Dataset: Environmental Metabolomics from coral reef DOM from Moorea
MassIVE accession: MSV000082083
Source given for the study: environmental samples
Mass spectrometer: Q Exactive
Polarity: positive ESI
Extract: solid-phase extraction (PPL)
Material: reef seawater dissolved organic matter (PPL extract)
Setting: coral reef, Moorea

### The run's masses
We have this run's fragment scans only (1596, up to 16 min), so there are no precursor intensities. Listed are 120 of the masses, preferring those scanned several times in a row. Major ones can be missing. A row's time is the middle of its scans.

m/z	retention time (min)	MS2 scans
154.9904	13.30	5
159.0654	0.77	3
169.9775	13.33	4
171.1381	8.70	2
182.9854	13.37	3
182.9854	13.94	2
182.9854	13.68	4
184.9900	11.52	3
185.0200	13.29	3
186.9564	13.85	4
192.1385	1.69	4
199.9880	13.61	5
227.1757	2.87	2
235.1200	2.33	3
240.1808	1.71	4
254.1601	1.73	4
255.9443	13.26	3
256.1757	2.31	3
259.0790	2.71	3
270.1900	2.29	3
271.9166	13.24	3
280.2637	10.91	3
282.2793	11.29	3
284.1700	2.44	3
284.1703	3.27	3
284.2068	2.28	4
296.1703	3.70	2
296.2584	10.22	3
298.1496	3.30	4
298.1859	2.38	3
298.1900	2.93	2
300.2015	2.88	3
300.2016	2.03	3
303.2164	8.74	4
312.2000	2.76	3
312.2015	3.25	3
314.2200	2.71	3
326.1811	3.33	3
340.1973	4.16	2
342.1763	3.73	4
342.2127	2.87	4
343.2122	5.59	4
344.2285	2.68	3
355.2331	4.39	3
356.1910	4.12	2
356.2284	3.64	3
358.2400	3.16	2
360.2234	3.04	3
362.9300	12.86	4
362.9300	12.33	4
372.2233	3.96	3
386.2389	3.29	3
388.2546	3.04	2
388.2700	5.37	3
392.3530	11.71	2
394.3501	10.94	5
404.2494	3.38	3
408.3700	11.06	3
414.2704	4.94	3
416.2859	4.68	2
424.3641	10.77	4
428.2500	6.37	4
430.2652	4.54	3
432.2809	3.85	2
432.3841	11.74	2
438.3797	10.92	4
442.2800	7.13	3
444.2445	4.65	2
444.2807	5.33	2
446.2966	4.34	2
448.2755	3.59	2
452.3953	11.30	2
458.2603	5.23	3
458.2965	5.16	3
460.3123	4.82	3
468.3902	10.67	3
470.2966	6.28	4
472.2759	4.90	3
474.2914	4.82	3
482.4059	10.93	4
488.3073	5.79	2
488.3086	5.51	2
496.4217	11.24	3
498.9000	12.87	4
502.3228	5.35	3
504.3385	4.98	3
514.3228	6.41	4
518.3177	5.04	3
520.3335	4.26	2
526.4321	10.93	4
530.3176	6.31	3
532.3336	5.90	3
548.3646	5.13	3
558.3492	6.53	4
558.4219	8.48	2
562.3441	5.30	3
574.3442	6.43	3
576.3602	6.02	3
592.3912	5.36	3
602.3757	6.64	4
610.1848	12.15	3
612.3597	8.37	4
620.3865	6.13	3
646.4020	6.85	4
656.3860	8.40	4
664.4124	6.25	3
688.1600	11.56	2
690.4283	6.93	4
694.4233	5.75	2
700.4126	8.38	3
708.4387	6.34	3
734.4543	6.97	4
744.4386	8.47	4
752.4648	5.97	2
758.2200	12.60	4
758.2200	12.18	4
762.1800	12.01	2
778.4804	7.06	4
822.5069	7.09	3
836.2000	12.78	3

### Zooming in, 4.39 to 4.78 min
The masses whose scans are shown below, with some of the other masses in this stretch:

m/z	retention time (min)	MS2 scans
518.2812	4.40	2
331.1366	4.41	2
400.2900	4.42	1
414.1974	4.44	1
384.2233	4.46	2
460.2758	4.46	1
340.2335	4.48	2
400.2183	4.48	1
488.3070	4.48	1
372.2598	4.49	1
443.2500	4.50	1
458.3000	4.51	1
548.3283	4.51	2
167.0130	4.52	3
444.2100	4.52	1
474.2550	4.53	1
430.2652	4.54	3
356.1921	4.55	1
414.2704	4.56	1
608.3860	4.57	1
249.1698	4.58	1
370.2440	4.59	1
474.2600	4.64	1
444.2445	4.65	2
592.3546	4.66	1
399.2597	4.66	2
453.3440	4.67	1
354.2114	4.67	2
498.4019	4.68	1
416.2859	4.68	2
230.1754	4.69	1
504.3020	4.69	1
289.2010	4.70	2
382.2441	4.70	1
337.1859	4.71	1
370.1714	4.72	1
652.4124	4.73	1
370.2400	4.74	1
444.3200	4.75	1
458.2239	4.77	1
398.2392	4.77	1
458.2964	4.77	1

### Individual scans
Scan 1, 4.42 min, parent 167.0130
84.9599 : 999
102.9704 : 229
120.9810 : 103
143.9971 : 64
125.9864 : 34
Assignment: Likely inorganic or metal-containing ion. (p = 0.80)

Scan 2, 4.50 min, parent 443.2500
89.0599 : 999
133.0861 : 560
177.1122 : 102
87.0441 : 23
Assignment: Ion C19H39O11+, likely [M+H]+ of C19H38O11; structure open. (p = 0.97). Class: Carboxylic acids and derivatives.
Candidates for C19H38O11 [M+H]+, with the chance of each: O=C(O)CCOCCOCCOCCOCCOCCOCCOCCOCCO: 17% | O=COCCOCCOCCOCCOCCOCCOCCOCCOCCO (in silico): 14% | COC(=O)COCCOCCOCCOCCOCCOCCOCCOCCO: 3% | not listed: 66%
Peak assignments: m/z 89.0599 C4H9O2+

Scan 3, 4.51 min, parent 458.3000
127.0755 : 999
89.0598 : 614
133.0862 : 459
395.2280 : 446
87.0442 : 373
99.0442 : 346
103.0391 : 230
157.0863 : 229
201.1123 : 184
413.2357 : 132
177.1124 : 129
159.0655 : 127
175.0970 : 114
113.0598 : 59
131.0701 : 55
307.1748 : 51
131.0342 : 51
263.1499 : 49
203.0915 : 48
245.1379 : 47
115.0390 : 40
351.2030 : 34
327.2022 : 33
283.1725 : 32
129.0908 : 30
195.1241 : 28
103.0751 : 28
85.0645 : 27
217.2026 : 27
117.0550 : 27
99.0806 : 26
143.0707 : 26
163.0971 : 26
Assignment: Fragments with one fitting formula: 159.0655 C7H11O4+, 157.0863 C8H13O3+, 131.0701 C6H11O3+, 131.0342 C5H7O4+, 127.0755 C7H11O2+, 113.0598 C6H9O2+, 103.0391 C4H7O3+, 99.0442 C5H7O2+, 89.0598 C4H9O2+, 87.0442 C4H7O2+.

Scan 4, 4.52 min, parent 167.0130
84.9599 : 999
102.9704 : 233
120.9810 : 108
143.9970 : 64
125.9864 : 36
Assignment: Likely inorganic or metal-containing ion. (p = 0.80)

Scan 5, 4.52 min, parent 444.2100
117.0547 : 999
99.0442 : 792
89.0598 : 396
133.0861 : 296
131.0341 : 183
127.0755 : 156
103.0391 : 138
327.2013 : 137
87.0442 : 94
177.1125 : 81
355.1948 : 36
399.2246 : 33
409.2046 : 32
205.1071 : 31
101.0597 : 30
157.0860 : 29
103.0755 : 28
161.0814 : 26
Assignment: Fragments with one fitting formula: 131.0341 C5H7O4+, 127.0755 C7H11O2+, 117.0547 C5H9O3+, 103.0391 C4H7O3+, 99.0442 C5H7O2+, 89.0598 C4H9O2+, 87.0442 C4H7O2+.

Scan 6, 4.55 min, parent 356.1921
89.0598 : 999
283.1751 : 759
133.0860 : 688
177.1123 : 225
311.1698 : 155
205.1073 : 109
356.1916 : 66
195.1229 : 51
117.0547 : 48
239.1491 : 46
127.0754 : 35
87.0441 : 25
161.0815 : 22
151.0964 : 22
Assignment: Tentative composition C14H30NO9+. This scan alone may not settle the call. (p = 0.67).
Candidates for C14H26O9 [M+NH4]+, with the chance of each: O=C(O)CCOCCOCCOCCOCCOCCC(=O)O: 10% | not listed: 90%
Peak assignments: m/z 356.1916 precursor | m/z 311.1698 C13H27O8+ loss of CH3NO | m/z 283.1751 C12H27O7+ loss of C2H3NO2 | m/z 239.1491 C10H23O6+ loss of C4H7NO3 | m/z 205.1073 C9H17O5+ loss of C5H13NO4 | m/z 195.1229 C8H19O5+ loss of C6H11NO4 | m/z 117.0547 C5H9O3+ | m/z 89.0598 C4H9O2+

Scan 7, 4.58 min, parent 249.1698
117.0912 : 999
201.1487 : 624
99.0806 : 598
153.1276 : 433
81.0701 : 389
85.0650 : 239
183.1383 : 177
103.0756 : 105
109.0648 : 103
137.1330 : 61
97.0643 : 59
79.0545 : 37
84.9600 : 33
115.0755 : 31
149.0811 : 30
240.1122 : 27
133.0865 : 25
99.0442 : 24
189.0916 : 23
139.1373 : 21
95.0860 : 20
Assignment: Ion C12H25O5+, likely [M+H]+ of C12H24O5; structure open. (p = 0.90).
Peak assignments: m/z 201.1487 C11H21O3+ loss of CH4O2 | m/z 183.1383 C11H19O2+ | m/z 153.1276 C10H17O+ | m/z 137.1330 C10H17+ | m/z 117.0912 C6H13O2+ loss of C6H12O3 | m/z 109.0648 C7H9O+ | m/z 103.0756 C5H11O2+ loss of C7H14O3 | m/z 99.0806 C6H11O+ loss of C6H14O4 | m/z 97.0643 C6H9O+ | m/z 85.0650 C5H9O+ loss of C7H16O4 | m/z 81.0701 C6H9+

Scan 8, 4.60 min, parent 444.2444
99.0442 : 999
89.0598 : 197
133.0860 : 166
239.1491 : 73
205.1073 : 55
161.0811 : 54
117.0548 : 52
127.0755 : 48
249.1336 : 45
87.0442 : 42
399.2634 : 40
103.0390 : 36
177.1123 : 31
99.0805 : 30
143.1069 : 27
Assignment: Ion C18H38NO11+, likely [M+NH4]+ of C18H34O11; structure open. (p = 0.94).
Candidates for C18H34O11 [M+NH4]+, with the chance of each: O=C(O)CCOCCOCCOCCOCCOCCOCCOCCC(=O)O: 12% | not listed: 88%
Peak assignments: m/z 249.1336 C11H21O6+ loss of C7H17NO5 | m/z 239.1491 C10H23O6+ | m/z 205.1073 C9H17O5+ | m/z 161.0811 C7H13O4+ | m/z 127.0755 C7H11O2+ | m/z 117.0548 C5H9O3+ | m/z 99.0442 C5H7O2+ | m/z 89.0598 C4H9O2+ | m/z 87.0442 C4H7O2+

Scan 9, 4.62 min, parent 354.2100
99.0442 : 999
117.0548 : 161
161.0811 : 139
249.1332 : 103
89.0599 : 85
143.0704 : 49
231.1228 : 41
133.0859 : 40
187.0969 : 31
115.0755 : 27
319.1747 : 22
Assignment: Ranked ion formulas (unconfirmed): C19H32NO3S+ 0.69. The first would be C19H31NO3S as [M+H]+. Under C19H32NO3S+: peaks explained: 143.0704 C7H11O3+, 117.0548 C5H9O3+, 99.0442 C5H7O2+.

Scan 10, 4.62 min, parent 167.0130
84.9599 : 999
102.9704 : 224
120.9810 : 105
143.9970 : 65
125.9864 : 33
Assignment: Likely inorganic or metal-containing ion. (p = 0.80)

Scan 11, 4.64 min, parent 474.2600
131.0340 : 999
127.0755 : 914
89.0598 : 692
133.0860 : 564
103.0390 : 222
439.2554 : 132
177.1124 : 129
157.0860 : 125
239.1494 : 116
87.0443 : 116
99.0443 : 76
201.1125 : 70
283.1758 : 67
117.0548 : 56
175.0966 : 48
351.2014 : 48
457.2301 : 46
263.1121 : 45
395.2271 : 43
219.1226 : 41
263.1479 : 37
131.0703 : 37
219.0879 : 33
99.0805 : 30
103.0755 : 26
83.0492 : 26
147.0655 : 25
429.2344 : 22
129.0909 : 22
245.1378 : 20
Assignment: Ranked ion formulas (unconfirmed): C21H42NNaO7P+ 0.13. Fragments with one fitting formula: 157.0860 C8H13O3+, 131.0340 C5H7O4+, 127.0755 C7H11O2+, 117.0548 C5H9O3+, 103.0390 C4H7O3+, 99.0443 C5H7O2+, 89.0598 C4H9O2+, 87.0443 C4H7O2+.

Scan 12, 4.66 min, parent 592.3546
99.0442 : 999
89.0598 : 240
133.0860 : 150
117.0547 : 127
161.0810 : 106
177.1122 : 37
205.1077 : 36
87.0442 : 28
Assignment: Ion C25H54NO14+, likely [M+NH4]+ of C25H50O14; structure open. (p = 0.98). Class: Carboxylic acids and derivatives.
Candidates for C25H50O14 [M+NH4]+, with the chance of each: O=C(O)CCOCCOCCOCCOCCOCCOCCOCCOCCOCCOCCOCCO: 9% | COC(=O)COCCOCCOCCOCCOCCOCCOCCOCCOCCOCCOCCO: 4% | O=C(CCOCCOCCOCCOCCOCCOCCO)OCCOCCOCCOCCOCCO (in silico): 3% | not listed: 84%
Peak assignments: m/z 161.0810 C7H13O4+ | m/z 117.0547 C5H9O3+ | m/z 99.0442 C5H7O2+ | m/z 89.0598 C4H9O2+

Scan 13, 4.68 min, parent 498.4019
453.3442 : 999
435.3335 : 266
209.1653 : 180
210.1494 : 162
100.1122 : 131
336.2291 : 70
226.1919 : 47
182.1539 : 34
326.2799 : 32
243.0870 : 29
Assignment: Tentative composition C25H56NO8+. The call may need more than this one scan. (p = 0.52).
Candidates for C25H52O8 [M+NH4]+, with the chance of each: CCCCCCCCCCCOCCOCCOCCOCCOCCOCCOCCO: 29% | not listed: 71%
Peak assignments: m/z 453.3442 C23H49O8+ loss of C2H7N | m/z 435.3335 C23H47O7+ | m/z 210.1494 C12H20NO2+

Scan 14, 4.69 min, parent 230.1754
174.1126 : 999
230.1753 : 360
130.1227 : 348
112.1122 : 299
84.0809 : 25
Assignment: [M+H]+ of C12H23NO3, probably Icaridin, CCC(C)OC(=O)N1CCCCC1CCO. (p = 0.81). Class: Piperidines.
Candidates for C12H23NO3 [M+H]+, with the chance of each: Icaridin, CCC(C)OC(=O)N1CCCCC1CCO: 81% | not listed: 19%
Peak assignments: m/z 230.1753 precursor | m/z 174.1126 C8H16NO3+ from *OC(=O)N1CCCCC1CCO | m/z 130.1227 C7H16NO+ from *N1CCCCC1CCO | m/z 112.1122 C7H14N+ loss of C5H10O3

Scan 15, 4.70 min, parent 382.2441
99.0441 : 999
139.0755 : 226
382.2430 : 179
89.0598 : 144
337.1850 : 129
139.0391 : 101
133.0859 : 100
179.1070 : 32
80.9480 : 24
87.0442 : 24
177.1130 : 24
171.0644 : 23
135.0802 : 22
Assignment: Tentative composition C17H36NO8+. Another ion of the same compound would help confirm this. (p = 0.79).
Peak assignments: m/z 382.2430 precursor | m/z 337.1850 C15H29O8+ loss of C2H7N | m/z 139.0755 C8H11O2+ | m/z 139.0391 C7H7O3+ | m/z 99.0441 C5H7O2+ | m/z 89.0598 C4H9O2+

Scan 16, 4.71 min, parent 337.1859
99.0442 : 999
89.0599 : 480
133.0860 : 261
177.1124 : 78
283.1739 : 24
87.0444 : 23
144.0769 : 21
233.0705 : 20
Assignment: Ion C15H29O8+, likely [M+H]+ of C15H28O8; structure open. (p = 0.95).
Candidates for C15H28O8 [M+H]+, with the chance of each: C=CC(=O)OCCOCCOCCOCCOCCOCCO: 37% | not listed: 63%
Peak assignments: m/z 99.0442 C5H7O2+ | m/z 89.0599 C4H9O2+

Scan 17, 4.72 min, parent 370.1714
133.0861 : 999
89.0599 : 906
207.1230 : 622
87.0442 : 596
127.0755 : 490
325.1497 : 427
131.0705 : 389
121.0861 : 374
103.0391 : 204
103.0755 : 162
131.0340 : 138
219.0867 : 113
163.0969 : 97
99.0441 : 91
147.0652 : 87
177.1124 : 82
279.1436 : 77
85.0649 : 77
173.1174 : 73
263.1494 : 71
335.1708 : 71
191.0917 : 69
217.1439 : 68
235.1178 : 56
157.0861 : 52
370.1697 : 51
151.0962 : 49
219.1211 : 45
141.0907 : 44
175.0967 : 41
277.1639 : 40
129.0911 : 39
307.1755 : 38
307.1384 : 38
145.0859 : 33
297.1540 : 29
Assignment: Tentative composition C14H28NO10+. (p = 0.57).
Peak assignments: m/z 370.1697 precursor | m/z 325.1497 C13H25O9+ loss of CH3NO | m/z 279.1436 C12H23O7+ loss of C2H5NO3 | m/z 263.1494 C12H23O6+ loss of C2H5NO4 | m/z 235.1178 C10H19O6+ loss of C4H9NO4 | m/z 219.0867 C9H15O6+ loss of C5H13NO4 | m/z 217.1439 C11H21O4+ loss of C3H7NO6 | m/z 207.1230 C9H19O5+ loss of C5H9NO5 | m/z 191.0917 C8H15O5+ loss of C6H13NO5 | m/z 175.0967 C8H15O4+ loss of C6H13NO6 | m/z 173.1174 C9H17O3+ loss of C5H11NO7 | m/z 163.0969 C7H15O4+ | m/z 157.0861 C8H13O3+ | m/z 151.0962 C6H15O4+ | m/z 147.0652 C6H11O4+ | m/z 141.0907 C8H13O2+ | m/z 131.0705 C6H11O3+ | m/z 131.0340 C5H7O4+ | m/z 127.0755 C7H11O2+ | m/z 121.0861 C5H13O3+ | m/z 103.0755 C5H11O2+ | m/z 103.0391 C4H7O3+ | m/z 99.0441 C5H7O2+ | m/z 89.0599 C4H9O2+ | m/z 87.0442 C4H7O2+ | m/z 85.0649 C5H9O+

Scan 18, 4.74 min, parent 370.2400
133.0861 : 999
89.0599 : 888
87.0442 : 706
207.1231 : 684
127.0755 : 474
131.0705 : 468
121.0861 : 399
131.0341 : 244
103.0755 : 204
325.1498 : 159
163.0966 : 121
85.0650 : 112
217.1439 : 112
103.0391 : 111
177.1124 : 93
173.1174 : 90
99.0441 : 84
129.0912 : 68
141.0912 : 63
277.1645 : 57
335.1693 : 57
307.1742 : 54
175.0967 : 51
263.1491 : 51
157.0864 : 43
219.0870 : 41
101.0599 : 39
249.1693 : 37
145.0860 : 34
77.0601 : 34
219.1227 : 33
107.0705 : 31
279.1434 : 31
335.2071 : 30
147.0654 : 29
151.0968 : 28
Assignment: Fragments with one fitting formula: 173.1174 C9H17O3+, 163.0966 C7H15O4+, 141.0912 C8H13O2+, 131.0705 C6H11O3+, 131.0341 C5H7O4+, 129.0912 C7H13O2+, 127.0755 C7H11O2+, 121.0861 C5H13O3+, 103.0755 C5H11O2+, 103.0391 C4H7O3+, 99.0441 C5H7O2+, 89.0599 C4H9O2+, 87.0442 C4H7O2+, 85.0650 C5H9O+.

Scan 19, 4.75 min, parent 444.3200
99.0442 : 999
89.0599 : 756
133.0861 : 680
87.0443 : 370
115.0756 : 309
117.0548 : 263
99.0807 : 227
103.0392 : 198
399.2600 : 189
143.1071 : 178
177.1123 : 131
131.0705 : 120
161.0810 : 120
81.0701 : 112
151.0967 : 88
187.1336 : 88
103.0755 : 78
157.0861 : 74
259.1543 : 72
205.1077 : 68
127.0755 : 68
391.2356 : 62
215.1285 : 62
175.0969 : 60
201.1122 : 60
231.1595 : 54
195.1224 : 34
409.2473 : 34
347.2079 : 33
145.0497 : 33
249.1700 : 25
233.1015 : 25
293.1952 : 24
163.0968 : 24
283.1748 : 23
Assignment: Fragments with one fitting formula: 161.0810 C7H13O4+, 157.0861 C8H13O3+, 151.0967 C6H15O4+, 143.1071 C8H15O2+, 131.0705 C6H11O3+, 127.0755 C7H11O2+, 117.0548 C5H9O3+, 115.0756 C6H11O2+, 103.0755 C5H11O2+, 103.0392 C4H7O3+, 99.0807 C6H11O+, 99.0442 C5H7O2+, 89.0599 C4H9O2+, 87.0443 C4H7O2+, 81.0701 C6H9+.

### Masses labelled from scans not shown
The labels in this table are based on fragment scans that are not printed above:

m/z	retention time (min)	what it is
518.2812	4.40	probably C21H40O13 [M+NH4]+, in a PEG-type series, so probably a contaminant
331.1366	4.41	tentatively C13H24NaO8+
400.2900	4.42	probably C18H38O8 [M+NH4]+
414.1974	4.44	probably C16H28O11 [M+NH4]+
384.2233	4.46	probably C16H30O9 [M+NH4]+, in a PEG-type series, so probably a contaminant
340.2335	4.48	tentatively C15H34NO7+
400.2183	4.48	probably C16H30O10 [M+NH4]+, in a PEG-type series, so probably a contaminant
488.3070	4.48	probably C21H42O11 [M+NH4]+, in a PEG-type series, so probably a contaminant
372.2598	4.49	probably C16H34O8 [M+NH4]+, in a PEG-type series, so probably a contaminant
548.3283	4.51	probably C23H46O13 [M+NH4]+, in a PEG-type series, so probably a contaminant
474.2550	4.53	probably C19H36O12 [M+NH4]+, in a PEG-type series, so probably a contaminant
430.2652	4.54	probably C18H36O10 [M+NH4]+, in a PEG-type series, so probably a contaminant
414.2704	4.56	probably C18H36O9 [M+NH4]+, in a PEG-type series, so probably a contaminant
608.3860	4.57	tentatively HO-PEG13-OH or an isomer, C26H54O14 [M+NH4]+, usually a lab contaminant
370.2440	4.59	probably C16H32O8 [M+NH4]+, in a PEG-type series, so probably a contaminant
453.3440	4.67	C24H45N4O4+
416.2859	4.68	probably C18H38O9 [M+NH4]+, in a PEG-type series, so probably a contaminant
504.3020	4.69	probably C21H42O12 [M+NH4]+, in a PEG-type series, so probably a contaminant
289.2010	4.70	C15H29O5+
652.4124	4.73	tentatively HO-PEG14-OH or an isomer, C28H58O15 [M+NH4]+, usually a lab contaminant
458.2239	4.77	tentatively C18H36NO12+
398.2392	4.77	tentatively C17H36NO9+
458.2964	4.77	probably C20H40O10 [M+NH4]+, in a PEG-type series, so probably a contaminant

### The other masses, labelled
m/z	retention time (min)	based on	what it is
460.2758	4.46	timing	probably [M+NH4]+ of the molecule that gives 443.2500 (C19H38O11), in a PEG-type series, so probably a contaminant
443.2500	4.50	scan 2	probably C19H38O11 [M+H]+, in a PEG-type series, so probably a contaminant
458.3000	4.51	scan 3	unassigned
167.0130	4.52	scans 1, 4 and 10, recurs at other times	probably an inorganic or metal-containing ion (perhaps background, or a peak's tail)
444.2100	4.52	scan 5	unassigned
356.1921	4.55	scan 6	tentatively C14H30NO9+, in a PEG-type series, so probably a contaminant
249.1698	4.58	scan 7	probably C12H24O5 [M+H]+
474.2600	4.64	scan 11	unassigned
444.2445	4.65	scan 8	probably C18H34O11 [M+NH4]+, in a PEG-type series, so probably a contaminant
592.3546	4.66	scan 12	probably C25H50O14 [M+NH4]+, in a PEG-type series, so probably a contaminant
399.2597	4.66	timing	probably [M+H]+ of the molecule that gives 416.2859 (C18H38O9), in a PEG-type series, so probably a contaminant
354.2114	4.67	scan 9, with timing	probably [M+NH4]+ of the molecule that gives 337.1859 (C15H28O8)
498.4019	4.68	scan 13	tentatively C25H56NO8+
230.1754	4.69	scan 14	likely Icaridin, C12H23NO3 [M+H]+
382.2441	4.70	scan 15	tentatively C17H36NO8+
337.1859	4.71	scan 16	probably C15H28O8 [M+H]+
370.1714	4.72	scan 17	tentatively C14H28NO10+
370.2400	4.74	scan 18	unassigned
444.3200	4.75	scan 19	unassigned

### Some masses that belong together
- At 4.50 min, 2 masses probably come from one molecule, C19H38O11, in a PEG-type series, so probably a contaminant: 443.2500 [M+H]+ and 460.2758 [M+NH4]+.
- At 4.68 min, 2 masses probably come from one molecule, C18H38O9, in a PEG-type series, so probably a contaminant: 416.2859 [M+NH4]+ and 399.2597 [M+H]+.
- At 4.71 min, 2 masses probably come from one molecule, C15H28O8: 337.1859 [M+H]+ and 354.2114 [M+NH4]+.